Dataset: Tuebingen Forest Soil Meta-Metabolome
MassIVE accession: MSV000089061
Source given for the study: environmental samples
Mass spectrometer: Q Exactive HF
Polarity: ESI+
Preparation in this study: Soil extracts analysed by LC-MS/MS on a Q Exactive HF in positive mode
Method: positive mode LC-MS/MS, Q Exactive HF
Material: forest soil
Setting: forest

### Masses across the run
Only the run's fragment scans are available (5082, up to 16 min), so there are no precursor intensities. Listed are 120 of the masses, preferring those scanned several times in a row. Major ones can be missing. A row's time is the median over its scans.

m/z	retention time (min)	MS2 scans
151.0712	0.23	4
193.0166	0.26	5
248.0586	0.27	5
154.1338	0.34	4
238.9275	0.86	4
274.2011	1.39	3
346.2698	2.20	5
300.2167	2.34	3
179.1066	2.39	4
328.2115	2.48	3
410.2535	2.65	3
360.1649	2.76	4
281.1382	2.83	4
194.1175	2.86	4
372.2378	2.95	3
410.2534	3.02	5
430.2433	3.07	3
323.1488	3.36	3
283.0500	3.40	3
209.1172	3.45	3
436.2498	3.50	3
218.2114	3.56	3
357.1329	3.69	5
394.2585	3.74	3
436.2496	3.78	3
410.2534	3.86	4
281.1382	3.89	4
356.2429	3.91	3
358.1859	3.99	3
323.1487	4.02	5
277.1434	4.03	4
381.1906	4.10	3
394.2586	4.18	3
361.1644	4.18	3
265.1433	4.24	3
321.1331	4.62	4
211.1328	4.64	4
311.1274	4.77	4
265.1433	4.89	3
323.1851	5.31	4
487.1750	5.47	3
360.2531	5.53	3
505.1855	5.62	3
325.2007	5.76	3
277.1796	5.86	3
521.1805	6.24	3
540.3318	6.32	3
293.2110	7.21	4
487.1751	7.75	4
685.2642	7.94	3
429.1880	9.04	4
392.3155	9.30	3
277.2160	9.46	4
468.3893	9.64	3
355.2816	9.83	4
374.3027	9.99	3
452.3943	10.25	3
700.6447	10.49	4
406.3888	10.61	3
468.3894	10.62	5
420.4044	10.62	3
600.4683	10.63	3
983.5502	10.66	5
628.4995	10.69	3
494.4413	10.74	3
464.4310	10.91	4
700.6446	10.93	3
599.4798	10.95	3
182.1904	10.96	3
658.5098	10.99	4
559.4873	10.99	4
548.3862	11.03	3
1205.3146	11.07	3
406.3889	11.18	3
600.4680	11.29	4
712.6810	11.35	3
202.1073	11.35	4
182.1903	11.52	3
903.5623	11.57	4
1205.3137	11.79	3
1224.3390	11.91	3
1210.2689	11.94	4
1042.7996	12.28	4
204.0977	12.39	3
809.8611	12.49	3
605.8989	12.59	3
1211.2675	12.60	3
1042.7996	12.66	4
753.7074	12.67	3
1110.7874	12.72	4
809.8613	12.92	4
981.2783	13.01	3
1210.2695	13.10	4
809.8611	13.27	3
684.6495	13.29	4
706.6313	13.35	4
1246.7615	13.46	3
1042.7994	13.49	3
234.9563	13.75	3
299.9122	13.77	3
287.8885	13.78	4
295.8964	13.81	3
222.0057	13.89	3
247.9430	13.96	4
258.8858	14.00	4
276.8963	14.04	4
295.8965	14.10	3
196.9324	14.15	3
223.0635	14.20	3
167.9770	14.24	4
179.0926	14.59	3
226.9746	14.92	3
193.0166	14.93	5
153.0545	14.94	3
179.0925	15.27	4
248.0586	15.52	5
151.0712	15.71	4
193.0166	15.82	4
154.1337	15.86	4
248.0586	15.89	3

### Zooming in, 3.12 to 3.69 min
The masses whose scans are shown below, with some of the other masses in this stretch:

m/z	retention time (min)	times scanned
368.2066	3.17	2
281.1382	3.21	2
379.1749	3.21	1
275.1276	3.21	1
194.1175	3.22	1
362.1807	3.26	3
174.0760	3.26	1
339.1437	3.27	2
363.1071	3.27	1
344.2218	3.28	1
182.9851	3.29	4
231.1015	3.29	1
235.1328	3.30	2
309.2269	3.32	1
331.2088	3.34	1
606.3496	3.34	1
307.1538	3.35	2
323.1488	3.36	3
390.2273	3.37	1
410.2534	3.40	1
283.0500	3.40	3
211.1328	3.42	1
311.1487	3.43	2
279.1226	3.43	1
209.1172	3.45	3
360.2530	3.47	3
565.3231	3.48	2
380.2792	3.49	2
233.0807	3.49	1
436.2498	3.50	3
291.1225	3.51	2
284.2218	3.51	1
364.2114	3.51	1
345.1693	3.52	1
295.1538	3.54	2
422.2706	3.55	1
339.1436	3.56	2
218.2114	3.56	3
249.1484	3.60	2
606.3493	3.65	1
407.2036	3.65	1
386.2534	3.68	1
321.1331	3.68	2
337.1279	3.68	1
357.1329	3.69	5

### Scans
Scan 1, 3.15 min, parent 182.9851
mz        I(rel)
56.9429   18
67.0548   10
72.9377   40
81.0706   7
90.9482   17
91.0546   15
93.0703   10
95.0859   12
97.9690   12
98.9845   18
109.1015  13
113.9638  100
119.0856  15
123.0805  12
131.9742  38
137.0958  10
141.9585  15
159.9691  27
Reads as inorganic or metal-containing ion. This scan alone may not settle the call. (p = 0.78)

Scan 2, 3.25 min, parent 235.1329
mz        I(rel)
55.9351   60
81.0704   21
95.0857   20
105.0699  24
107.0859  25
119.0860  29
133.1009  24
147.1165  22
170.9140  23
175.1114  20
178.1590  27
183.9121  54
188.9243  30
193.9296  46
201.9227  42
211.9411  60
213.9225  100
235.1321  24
C14H19O3+; most likely C14H18O3 as [M+H]+. No structure assigned. (p = 0.77).
Peak assignments: 235.1321 = precursor | 175.1114 = C12H15O+ loss of C2H4O2 | 119.0860 = C9H11+ | 107.0859 = C8H11+ | 105.0699 = C8H9+ | 95.0857 = C7H11+ | 81.0704 = C6H9+

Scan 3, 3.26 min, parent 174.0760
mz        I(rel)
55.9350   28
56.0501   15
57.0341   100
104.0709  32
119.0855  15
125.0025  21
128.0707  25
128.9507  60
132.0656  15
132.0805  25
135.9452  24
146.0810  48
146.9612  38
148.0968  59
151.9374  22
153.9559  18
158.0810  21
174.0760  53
Tentative composition C7H12NO4+.

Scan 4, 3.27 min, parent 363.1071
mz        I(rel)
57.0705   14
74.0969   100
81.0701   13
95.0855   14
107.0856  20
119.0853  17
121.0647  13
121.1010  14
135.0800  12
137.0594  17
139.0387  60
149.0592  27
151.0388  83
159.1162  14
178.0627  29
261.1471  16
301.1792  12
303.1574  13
Tentative composition C18H19O8+. (p = 0.58).
Peak assignments: 178.0627 = C10H10O3+• | 151.0388 = C8H7O3+ | 149.0592 = C9H9O2+ | 139.0387 = C7H7O3+ | 137.0594 = C8H9O2+ | 135.0800 = C9H11O+ | 121.0647 = C8H9O+ | 119.0853 = C9H11+ | 107.0856 = C8H11+ | 95.0855 = C7H11+ | 81.0701 = C6H9+ | 57.0705 = C4H9+

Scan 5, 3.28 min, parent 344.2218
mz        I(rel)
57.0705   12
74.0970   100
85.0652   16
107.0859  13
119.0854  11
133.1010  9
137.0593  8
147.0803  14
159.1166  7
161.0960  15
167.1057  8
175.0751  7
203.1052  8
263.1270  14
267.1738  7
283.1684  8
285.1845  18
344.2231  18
Tentative composition C21H30NO3+. (p = 0.79).
Peak assignments: 344.2231 = precursor | 285.1845 = C19H25O2+ loss of C2H5NO | 267.1738 = C19H23O+ loss of C2H7NO2 | 175.0751 = C11H11O2+ | 161.0960 = C11H13O+ | 137.0593 = C8H9O2+ | 119.0854 = C9H11+ | 107.0859 = C8H11+ | 85.0652 = C5H9O+ | 74.0970 = C4H12N+ | 57.0705 = C4H9+

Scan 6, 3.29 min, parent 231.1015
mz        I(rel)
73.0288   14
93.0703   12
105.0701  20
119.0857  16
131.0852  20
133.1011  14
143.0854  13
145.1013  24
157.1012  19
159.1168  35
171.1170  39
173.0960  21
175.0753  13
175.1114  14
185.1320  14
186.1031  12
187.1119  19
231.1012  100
Composition C14H15O3+; not identified further. (p = 0.98).
Peak assignments: 231.1012 = precursor | 187.1119 = C13H15O+ loss of CO2 | 175.1114 = C12H15O+ loss of C2O2 | 175.0753 = C11H11O2+ loss of C3H4O | 173.0960 = C12H13O+ loss of C2H2O2 | 157.1012 = C12H13+ loss of C2H2O3 | 143.0854 = C11H11+ loss of C3H4O3 | 119.0857 = C9H11+ | 105.0701 = C8H9+ | 93.0703 = C7H9+ | 73.0288 = C3H5O2+

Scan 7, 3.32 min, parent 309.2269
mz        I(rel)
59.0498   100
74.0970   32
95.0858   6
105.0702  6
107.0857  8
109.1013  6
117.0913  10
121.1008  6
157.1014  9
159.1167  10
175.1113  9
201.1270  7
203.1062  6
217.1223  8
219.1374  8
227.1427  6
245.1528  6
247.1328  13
C15H33O6+; most likely C15H32O6 as [M+H]+. No structure assigned. (p = 0.81).
Peak assignments: 157.1014 = C12H13+ | 117.0913 = C6H13O2+ | 109.1013 = C8H13+ | 107.0857 = C8H11+ | 105.0702 = C8H9+ | 95.0858 = C7H11+ | 59.0498 = C3H7O+
Candidates for C15H32O6 [M+H]+, with the chance of each: PPG (5), CC(O)COC(C)COC(C)COC(C)COC(C)CO: 0.15 | CC(O)COC(C)COCC(C)OCC(C)OCC(C)O: 0.03 | 2-[2-(2-hydroxypropoxy)propoxy]-7-methyloctane-1,5,7-triol, CC(O)COC(C)COC(CO)CCC(O)CC(C)(C)O: 0.03 | none of these: 0.79

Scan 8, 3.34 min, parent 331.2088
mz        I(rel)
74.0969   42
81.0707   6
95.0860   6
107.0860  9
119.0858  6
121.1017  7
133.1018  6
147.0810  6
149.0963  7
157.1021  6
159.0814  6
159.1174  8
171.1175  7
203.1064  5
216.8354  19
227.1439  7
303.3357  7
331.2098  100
Elutes with scan 7, and together they fit one molecule, C15H32O6, as [M+H]+ there and [M+Na]+ here. So this ion is probably C15H32NaO6+.

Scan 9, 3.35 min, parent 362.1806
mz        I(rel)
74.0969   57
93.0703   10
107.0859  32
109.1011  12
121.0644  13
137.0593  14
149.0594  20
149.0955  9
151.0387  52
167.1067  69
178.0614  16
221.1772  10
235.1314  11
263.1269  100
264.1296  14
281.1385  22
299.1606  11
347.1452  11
Tentative composition C16H28NO8+. (p = 0.65).
Peak assignments: 281.1385 = C15H21O5+ | 221.1772 = C14H23NO+• | 167.1067 = C10H15O2+ | 151.0387 = C8H7O3+ | 149.0594 = C9H9O2+ | 137.0593 = C8H9O2+ | 121.0644 = C8H9O+ | 109.1011 = C8H13+ | 107.0859 = C8H11+ | 93.0703 = C7H9+

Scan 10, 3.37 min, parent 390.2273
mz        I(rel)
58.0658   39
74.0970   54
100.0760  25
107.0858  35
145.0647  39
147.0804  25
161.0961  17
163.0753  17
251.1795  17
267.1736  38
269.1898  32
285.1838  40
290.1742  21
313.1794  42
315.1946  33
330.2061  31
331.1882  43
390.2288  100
Composition C22H32NO5+; not identified further. (p = 0.94).
Peak assignments: 390.2288 = precursor | 330.2061 = C20H28NO3+ loss of C2H4O2 | 313.1794 = C20H25O3+ loss of C2H7NO2 | 269.1898 = C19H25O+ | 251.1795 = C19H23+ | 163.0753 = C10H11O2+ | 161.0961 = C11H13O+ | 145.0647 = C10H9O+ | 107.0858 = C8H11+ | 100.0760 = C5H10NO+ | 74.0970 = C4H12N+ | 58.0658 = C3H8N+

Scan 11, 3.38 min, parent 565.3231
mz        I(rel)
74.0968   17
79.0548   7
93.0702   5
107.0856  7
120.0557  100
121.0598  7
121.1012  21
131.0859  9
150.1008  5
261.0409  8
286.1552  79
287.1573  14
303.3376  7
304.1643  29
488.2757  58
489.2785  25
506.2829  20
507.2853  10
Fragments with one fitting formula: 120.0557 C6H6N3+, 107.0856 C8H11+, 93.0702 C7H9+, 79.0548 C6H7+, 74.0968 C4H12N+. Formula candidates: C28H45N4O8+, score 0.14. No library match.

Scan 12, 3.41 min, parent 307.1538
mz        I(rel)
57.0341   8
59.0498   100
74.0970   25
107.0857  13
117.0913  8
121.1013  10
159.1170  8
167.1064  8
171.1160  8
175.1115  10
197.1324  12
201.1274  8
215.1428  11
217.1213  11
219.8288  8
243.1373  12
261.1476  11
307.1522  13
C17H23O5+; most likely C17H22O5 as [M+H]+. No structure assigned. (p = 0.72).
Peak assignments: 307.1522 = precursor | 215.1428 = C15H19O+ loss of C2H4O4 | 201.1274 = C14H17O+ | 197.1324 = C15H17+ | 175.1115 = C12H15O+ | 167.1064 = C10H15O2+ | 117.0913 = C6H13O2+ | 107.0857 = C8H11+ | 59.0498 = C3H7O+ | 57.0341 = C3H5O+
Candidates for C17H22O5 [M+H]+, with the chance of each: Tenulin, CC1CC2OC(=O)C3(C)C2C(OC3(C)O)C2(C)C(=O)C=CC12: 0.12 | CC1CCC23C4C(=O)OC2(C1)OC1OC(=O)C4C1(C)C3(C)C: 0.05 | CC1CCC2C(=C3CC3)C(=O)OC3OC4(C)CCC1C32OO4: 0.04 | none of these: 0.79

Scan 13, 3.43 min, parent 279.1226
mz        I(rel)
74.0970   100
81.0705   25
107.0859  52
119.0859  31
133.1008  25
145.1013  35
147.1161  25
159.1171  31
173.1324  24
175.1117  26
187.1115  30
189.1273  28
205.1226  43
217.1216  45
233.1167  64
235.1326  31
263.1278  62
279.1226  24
C15H19O5+; most likely C15H18O5 as [M+H]+. No structure assigned. (p = 0.72).
Peak assignments: 279.1226 = precursor | 235.1326 = C14H19O3+ loss of CO2 | 233.1167 = C14H17O3+ loss of CH2O2 | 205.1226 = C13H17O2+ loss of C2H2O3 | 189.1273 = C13H17O+ loss of C2H2O4 | 187.1115 = C13H15O+ loss of C2H4O4 | 175.1117 = C12H15O+ | 173.1324 = C13H17+ | 119.0859 = C9H11+ | 107.0859 = C8H11+ | 81.0705 = C6H9+

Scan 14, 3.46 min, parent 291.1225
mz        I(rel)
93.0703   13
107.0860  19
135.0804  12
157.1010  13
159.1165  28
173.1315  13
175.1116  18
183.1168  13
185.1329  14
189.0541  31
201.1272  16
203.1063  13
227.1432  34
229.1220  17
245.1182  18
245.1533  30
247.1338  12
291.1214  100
Neutral losses: CO2 to 247.1338, CH2O2 to 245.1182. Fragments with one fitting formula: 157.1010 C12H13+, 135.0804 C9H11O+, 107.0860 C8H11+, 93.0703 C7H9+. Formula: undetermined. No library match.

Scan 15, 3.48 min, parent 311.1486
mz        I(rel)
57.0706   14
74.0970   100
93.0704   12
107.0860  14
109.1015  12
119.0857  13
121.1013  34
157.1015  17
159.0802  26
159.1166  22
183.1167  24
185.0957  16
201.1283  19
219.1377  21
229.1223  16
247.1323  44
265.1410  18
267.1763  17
C16H23O6+; most likely C16H22O6 as [M+H]+. No structure assigned. (p = 0.82).
Peak assignments: 229.1223 = C15H17O2+ | 219.1377 = C14H19O2+ loss of C2H4O4 | 201.1283 = C14H17O+ | 185.0957 = C13H13O+ | 183.1167 = C14H15+ | 159.0802 = C11H11O+ | 157.1015 = C12H13+ | 119.0857 = C9H11+ | 109.1015 = C8H13+ | 107.0860 = C8H11+ | 93.0704 = C7H9+ | 57.0706 = C4H9+

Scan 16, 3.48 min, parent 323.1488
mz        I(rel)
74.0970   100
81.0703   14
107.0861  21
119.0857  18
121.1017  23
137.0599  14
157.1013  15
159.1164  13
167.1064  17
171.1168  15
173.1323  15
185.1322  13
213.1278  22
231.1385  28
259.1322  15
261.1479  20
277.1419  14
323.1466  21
C17H23O6+; most likely C17H22O6 as [M+H]+. No structure assigned. (p = 0.86).
Peak assignments: 323.1466 = precursor | 231.1385 = C15H19O2+ loss of C2H4O4 | 213.1278 = C15H17O+ | 185.1322 = C14H17+ | 173.1323 = C13H17+ | 171.1168 = C13H15+ | 167.1064 = C10H15O2+ | 157.1013 = C12H13+ | 137.0599 = C8H9O2+ | 119.0857 = C9H11+ | 107.0861 = C8H11+ | 81.0703 = C6H9+
Candidates for C17H22O6 [M+H]+, with the chance of each: CC(C)(C)C12CC3OC(=O)C4(CCCC34C13COC(=O)C3O)O2: 0.07 | CC1CCC23C4C(=O)OC2(OC2OC(=O)C4C2(C)C3(C)C)C1O: 0.03 | none of these: 0.90

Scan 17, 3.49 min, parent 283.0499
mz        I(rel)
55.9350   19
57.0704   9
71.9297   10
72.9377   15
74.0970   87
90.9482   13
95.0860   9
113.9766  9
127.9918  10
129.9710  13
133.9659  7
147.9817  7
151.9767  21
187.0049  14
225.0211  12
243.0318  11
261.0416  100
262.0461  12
Probably not a sample metabolite as such: iron adduct ion, FeC11H17NO4+. (p = 0.87)

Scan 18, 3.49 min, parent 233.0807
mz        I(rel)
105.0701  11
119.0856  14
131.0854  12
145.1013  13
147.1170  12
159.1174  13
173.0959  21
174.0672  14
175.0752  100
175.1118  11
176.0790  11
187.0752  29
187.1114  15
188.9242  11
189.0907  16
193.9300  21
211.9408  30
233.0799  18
Composition C13H13O4+; not identified further. (p = 1.00).
Peak assignments: 233.0799 = precursor | 189.0907 = C12H13O2+ loss of CO2 | 187.0752 = C12H11O2+ loss of CH2O2 | 175.0752 = C11H11O2+ loss of C2H2O2 | 174.0672 = C11H10O2+• | 119.0856 = C9H11+ | 105.0701 = C8H9+

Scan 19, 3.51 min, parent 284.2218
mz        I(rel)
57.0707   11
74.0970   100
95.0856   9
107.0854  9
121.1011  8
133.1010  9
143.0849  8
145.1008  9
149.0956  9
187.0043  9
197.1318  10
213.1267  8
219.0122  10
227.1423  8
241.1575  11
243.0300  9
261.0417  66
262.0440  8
Tentative composition C16H30NO3+. (p = 0.88).
Peak assignments: 143.0849 = C11H11+ | 107.0854 = C8H11+ | 95.0856 = C7H11+ | 57.0707 = C4H9+

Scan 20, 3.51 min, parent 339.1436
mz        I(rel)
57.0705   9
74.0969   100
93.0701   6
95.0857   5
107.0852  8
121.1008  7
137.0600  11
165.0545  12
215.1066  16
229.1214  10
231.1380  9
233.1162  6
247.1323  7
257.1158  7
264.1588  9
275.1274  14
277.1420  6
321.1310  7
C17H23O7+; most likely C17H22O7 as [M+H]+. No structure assigned. Much of the strong signal is not assigned to this ion.

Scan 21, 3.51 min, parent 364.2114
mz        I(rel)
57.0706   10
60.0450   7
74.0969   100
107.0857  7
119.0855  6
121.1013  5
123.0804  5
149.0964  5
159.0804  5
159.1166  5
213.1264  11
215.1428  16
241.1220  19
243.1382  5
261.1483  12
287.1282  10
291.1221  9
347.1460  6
Tentative composition C20H30NO5+. (p = 0.62).
Peak assignments: 287.1282 = C17H19O4+ | 261.1483 = C16H21O3+ | 243.1382 = C16H19O2+ | 215.1428 = C15H19O+ | 159.0804 = C11H11O+ | 123.0804 = C8H11O+ | 119.0855 = C9H11+ | 107.0857 = C8H11+ | 74.0969 = C4H12N+ | 60.0450 = C2H6NO+ | 57.0706 = C4H9+

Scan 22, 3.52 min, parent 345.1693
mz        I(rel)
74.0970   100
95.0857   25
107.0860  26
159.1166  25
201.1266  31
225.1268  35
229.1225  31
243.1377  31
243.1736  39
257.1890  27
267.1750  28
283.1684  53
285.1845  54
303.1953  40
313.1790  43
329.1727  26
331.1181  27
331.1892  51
Composition C20H25O5+; not identified further. (p = 0.96).
Peak assignments: 267.1750 = C19H23O+ loss of CH2O4 | 243.1377 = C16H19O2+ | 229.1225 = C15H17O2+ | 225.1268 = C16H17O+ | 107.0860 = C8H11+ | 95.0857 = C7H11+

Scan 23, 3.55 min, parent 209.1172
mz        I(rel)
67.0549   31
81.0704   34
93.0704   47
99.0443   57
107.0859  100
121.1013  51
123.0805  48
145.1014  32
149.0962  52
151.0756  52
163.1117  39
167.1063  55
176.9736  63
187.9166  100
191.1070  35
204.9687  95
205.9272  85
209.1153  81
Neutral losses: H2O to 191.1070, C2H2O to 167.1063, CH2O2 to 163.1117. Fragments with one fitting formula: 163.1117 C11H15O+, 151.0756 C9H11O2+, 123.0805 C8H11O+, 107.0859 C8H11+, 99.0443 C5H7O2+, 93.0704 C7H9+, 81.0704 C6H9+. Formula: undetermined. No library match.

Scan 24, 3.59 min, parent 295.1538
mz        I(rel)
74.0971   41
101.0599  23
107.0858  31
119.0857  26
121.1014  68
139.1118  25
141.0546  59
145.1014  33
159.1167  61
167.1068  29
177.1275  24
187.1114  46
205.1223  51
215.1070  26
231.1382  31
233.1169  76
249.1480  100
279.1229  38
C16H23O5+; most likely C16H22O5 as [M+H]+. No structure assigned. (p = 0.91).
Peak assignments: 279.1229 = C15H19O5+ loss of CH4 | 249.1480 = C15H21O3+ loss of CH2O2 | 233.1169 = C14H17O3+ loss of C2H6O2 | 231.1382 = C15H19O2+ loss of CH2O2 + H2O | 215.1070 = C14H15O2+ | 205.1223 = C13H17O2+ loss of C3H6O3 | 187.1114 = C13H15O+ | 177.1275 = C12H17O+ | 167.1068 = C10H15O2+ | 141.0546 = C7H9O3+ | 139.1118 = C9H15O+ | 119.0857 = C9H11+ | 107.0858 = C8H11+ | 101.0599 = C5H9O2+
Candidates for C16H22O5 [M+H]+, with the chance of each: Oidiolactone e, CC1(C(=O)O)CCCC2(C)C3CC(=O)OCC3(O)C=CC12: 0.10 | none of these: 0.90

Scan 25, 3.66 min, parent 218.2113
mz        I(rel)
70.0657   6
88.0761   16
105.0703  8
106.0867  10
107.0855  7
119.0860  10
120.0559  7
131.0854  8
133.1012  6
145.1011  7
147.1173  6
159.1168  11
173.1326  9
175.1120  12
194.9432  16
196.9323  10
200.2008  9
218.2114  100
Composition C12H28NO2+; not identified further.

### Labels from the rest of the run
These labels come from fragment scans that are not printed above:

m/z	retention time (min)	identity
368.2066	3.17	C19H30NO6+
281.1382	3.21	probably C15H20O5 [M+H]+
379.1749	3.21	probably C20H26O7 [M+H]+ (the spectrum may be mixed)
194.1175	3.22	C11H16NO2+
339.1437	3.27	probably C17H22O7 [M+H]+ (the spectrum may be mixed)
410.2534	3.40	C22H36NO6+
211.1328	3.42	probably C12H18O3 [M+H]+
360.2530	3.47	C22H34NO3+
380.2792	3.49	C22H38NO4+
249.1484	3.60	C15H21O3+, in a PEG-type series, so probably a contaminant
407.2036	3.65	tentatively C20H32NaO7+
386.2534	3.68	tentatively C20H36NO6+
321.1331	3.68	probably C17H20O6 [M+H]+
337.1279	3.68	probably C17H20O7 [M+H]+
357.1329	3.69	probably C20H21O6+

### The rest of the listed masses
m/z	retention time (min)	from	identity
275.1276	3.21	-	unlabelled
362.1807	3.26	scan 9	tentatively C16H28NO8+
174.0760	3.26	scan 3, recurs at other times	tentatively C7H12NO4+ (perhaps background, or a peak's tail)
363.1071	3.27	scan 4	tentatively C18H19O8+
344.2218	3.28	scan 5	tentatively C21H30NO3+
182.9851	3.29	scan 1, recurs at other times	probably an inorganic or metal-containing ion (perhaps background, or a peak's tail)
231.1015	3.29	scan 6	C14H15O3+
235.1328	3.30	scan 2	probably C14H18O3 [M+H]+
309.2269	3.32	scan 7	probably C15H32O6 [M+H]+
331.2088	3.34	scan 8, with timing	probably [M+Na]+ of the molecule that gives 309.2269 (C15H32O6)
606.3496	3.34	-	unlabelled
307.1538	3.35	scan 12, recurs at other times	probably C17H22O5 [M+H]+ (perhaps background, or a peak's tail)
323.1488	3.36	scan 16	probably C17H22O6 [M+H]+
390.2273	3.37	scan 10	C22H32NO5+
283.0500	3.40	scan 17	probably an iron adduct ion
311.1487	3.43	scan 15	probably C16H22O6 [M+H]+
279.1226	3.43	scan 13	probably C15H18O5 [M+H]+
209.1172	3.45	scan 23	unlabelled
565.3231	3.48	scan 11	unlabelled
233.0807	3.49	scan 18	C13H13O4+
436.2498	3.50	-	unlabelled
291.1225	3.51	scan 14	unlabelled
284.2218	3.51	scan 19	tentatively C16H30NO3+
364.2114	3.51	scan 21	tentatively C20H30NO5+
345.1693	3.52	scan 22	C20H25O5+
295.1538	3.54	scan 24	probably C16H22O5 [M+H]+
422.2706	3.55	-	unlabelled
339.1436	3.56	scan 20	probably C17H22O7 [M+H]+ (the spectrum may be mixed)
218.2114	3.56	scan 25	probably C12H28NO2+
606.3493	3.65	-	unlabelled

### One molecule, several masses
- At 3.32 min, 2 masses probably come from one molecule, C15H32O6: 309.2269 [M+H]+ and 331.2088 [M+Na]+.